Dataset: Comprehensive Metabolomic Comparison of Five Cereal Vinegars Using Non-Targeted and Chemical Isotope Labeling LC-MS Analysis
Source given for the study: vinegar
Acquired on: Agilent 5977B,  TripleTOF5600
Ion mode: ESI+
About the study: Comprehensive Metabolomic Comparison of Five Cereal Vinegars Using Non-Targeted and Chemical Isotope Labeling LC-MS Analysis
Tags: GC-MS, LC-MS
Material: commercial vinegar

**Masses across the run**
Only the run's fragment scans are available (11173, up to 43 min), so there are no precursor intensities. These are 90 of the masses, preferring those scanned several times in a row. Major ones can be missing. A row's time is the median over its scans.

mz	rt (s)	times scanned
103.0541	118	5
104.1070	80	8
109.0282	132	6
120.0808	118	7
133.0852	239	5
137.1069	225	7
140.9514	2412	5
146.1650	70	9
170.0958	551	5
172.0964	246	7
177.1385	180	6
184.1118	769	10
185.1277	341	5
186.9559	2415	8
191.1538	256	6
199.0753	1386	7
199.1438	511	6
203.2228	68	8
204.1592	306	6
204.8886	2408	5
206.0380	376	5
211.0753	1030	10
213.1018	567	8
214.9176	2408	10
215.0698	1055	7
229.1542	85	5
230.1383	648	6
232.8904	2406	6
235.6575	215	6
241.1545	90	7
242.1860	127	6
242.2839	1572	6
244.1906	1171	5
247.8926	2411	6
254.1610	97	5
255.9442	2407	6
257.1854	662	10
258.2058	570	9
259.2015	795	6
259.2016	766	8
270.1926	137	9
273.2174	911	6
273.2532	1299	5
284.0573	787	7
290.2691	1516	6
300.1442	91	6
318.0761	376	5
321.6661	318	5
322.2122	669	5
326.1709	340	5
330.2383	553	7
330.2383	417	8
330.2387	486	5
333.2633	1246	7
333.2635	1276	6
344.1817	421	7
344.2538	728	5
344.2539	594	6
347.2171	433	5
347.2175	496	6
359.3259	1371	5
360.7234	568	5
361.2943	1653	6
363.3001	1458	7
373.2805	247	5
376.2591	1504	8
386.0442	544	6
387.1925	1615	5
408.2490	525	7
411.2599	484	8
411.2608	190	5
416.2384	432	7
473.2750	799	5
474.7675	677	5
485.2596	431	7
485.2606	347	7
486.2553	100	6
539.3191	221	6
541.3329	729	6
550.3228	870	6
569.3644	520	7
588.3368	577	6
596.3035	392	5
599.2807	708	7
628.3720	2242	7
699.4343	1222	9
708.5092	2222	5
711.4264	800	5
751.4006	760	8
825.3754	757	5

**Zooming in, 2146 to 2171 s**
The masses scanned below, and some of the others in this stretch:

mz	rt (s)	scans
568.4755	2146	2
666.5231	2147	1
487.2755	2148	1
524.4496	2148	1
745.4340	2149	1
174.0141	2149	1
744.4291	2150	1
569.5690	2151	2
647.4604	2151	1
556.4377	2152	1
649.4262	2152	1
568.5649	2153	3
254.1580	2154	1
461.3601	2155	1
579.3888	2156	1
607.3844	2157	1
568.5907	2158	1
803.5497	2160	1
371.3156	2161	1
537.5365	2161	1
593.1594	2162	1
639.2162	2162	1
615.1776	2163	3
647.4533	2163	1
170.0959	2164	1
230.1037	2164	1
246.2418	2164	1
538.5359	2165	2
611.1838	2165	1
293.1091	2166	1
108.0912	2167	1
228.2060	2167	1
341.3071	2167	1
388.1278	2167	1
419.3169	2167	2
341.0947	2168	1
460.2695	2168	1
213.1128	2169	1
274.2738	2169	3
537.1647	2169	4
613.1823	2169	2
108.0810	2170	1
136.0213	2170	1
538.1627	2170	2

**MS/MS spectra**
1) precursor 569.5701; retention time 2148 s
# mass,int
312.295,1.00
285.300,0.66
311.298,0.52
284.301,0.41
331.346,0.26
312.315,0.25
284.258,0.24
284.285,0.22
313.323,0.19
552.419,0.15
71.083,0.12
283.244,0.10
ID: Best ion formula, uncertain: C36H74NO3+. What was isolated is the M+1 isotope of that ion.

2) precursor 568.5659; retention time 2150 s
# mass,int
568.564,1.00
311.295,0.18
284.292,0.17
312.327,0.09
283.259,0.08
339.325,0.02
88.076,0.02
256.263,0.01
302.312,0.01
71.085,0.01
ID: The ion is C36H74NO3+. Confidence 0.99.
Fragment ions: m/z 256.263 C16H34NO+; m/z 311.295 C20H39O2+; m/z 312.327 C20H42NO+; m/z 339.325 C22H43O2+; m/z 568.564 C36H74NO3+ precursor

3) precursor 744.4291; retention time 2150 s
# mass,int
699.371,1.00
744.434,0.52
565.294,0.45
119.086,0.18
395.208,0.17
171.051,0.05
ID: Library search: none. Formula: undetermined. Precursor loses C2H7N to 699.371. By mass alone: 119.086 C9H11+.

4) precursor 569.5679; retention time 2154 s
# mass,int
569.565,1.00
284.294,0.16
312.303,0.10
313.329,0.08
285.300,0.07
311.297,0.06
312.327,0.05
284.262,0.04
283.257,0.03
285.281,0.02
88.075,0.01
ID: The ion is C36H74NO3+. Confidence 0.96. Likely class: Fatty Acyls. What was isolated is the M+1 isotope of that ion.

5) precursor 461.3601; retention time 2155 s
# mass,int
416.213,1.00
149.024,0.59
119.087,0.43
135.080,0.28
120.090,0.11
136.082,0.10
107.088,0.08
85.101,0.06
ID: Best ion formula, uncertain: C29H49O4+. The call may need more than this one scan. Confidence 0.79.
Fragment ions: m/z 85.101 C6H13+; m/z 119.087 C9H11+; m/z 135.080 C9H11O+; m/z 149.024 C8H5O3+

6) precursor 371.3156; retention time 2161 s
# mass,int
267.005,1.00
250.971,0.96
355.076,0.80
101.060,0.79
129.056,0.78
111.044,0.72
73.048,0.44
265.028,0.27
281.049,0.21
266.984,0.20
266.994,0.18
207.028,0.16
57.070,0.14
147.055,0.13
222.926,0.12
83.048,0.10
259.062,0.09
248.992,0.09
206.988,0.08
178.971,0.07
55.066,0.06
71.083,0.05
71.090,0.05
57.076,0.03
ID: Best ion formula, uncertain: C22H43O4+. Much of the strong signal is not assigned to this ion.

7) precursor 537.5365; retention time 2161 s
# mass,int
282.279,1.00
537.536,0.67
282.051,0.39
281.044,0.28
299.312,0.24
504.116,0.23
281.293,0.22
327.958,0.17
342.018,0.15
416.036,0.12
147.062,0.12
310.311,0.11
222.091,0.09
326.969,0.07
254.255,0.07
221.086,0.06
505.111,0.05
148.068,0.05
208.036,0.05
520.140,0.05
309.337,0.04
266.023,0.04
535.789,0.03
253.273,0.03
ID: Ion C34H69N2O2+, likely [M+H]+ of C34H68N2O2; structure open.

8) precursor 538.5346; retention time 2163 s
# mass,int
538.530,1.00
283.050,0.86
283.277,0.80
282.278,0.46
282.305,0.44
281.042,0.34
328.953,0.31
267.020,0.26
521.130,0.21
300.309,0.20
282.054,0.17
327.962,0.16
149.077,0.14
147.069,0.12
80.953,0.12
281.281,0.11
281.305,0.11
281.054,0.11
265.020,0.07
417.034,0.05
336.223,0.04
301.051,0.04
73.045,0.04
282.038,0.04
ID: Best ion formula, uncertain: C34H69N2O2+. What was isolated is the M+1 isotope of that ion.

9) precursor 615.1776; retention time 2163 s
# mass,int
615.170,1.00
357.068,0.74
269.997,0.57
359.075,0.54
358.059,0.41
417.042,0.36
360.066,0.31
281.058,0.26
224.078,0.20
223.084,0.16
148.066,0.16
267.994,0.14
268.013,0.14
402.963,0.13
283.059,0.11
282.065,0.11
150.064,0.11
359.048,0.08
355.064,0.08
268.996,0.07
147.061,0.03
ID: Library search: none. Ranked ion formulas (unconfirmed): C27H32N2NaO13+ 0.16.

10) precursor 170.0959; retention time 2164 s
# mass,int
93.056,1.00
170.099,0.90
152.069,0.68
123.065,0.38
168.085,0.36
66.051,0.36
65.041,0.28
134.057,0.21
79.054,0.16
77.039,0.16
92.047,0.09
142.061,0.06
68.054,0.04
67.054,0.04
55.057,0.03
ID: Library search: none. Formula: undetermined. By mass alone: 79.054 C6H7+, 77.039 C6H5+.

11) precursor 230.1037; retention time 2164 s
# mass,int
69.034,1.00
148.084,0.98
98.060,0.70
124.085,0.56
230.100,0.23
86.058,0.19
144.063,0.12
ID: Best ion formula, uncertain: C10H16NO5+. The call may need more than this one scan.

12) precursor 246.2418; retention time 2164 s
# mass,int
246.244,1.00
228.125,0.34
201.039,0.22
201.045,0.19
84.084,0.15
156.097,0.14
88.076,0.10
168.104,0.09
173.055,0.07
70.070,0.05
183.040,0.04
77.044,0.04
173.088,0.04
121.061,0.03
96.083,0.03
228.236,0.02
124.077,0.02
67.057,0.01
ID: Best ion formula, uncertain: C14H32NO2+.

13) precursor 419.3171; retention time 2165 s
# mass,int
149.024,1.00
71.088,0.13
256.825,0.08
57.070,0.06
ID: Ion C26H43O4+, likely [M+H]+ of C26H42O4; structure open. Confidence 0.73. Likely class: Benzene and substituted derivatives.
Fragment ions: m/z 57.070 C4H9+; m/z 149.024 C8H5O3+
Ranked candidates for C26H42O4 [M+H]+: Diisononyl phthalate, CC(C)CCCCCCOC(=O)c1ccccc1C(=O)OCCCCCCC(C)C, p=0.26; something else, p=0.74

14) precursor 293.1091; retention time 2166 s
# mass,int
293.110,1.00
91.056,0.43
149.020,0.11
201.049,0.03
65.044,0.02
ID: Best ion formula, uncertain: C19H18OP+. The call may need more than this one scan.

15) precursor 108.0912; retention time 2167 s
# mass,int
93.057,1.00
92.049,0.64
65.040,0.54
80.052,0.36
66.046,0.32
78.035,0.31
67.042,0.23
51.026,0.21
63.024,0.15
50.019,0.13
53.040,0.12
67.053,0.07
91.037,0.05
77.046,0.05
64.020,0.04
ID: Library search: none. Formula: undetermined.

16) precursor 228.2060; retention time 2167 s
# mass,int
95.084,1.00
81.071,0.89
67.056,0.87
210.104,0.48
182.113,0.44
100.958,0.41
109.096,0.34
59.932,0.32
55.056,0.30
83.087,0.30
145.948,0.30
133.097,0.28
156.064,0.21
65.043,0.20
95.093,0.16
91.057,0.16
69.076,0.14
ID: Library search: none. Formula: undetermined.

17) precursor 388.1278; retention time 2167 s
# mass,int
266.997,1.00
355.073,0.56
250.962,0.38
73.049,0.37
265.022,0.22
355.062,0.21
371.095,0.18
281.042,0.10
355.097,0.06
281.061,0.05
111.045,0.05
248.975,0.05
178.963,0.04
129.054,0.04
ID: Reads as siloxane background ion. Confidence 0.95.

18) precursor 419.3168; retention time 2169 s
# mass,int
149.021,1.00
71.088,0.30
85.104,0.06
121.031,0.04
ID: Ion C26H43O4+, likely [M+H]+ of C26H42O4; structure open. Much of the strong signal is not assigned to this ion.

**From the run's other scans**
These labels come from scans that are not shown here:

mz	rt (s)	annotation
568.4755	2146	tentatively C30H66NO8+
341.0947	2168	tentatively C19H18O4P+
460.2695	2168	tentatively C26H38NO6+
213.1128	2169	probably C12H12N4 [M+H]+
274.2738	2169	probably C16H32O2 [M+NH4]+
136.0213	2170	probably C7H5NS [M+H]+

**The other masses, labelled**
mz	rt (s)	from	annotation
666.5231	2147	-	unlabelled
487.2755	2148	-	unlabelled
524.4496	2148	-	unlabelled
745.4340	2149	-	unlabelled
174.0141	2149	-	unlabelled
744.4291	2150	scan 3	unlabelled
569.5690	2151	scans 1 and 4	perhaps an isotope peak of C36H74NO3+
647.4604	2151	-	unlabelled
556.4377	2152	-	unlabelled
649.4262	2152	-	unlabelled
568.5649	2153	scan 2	C36H74NO3+
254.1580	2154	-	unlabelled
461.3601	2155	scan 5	tentatively C29H49O4+
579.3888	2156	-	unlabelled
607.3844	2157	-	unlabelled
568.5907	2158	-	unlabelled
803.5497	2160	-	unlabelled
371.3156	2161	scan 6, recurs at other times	tentatively C22H43O4+ (the spectrum may be mixed) (perhaps background, or a peak's tail)
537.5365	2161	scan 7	probably C34H68N2O2 [M+H]+
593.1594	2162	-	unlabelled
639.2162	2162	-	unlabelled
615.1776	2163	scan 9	unlabelled
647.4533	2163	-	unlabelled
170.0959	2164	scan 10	unlabelled
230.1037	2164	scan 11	tentatively C10H16NO5+
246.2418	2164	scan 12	tentatively C14H32NO2+
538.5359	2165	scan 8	perhaps an isotope peak of C34H69N2O2+
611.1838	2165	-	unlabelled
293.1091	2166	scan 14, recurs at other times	tentatively C19H18OP+ (perhaps background, or a peak's tail)
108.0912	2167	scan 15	unlabelled
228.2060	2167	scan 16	unlabelled
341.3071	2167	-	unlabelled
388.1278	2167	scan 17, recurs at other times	probably a siloxane background ion (perhaps background, or a peak's tail)
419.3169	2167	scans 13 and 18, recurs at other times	probably C26H42O4 [M+H]+ (perhaps background, or a peak's tail)
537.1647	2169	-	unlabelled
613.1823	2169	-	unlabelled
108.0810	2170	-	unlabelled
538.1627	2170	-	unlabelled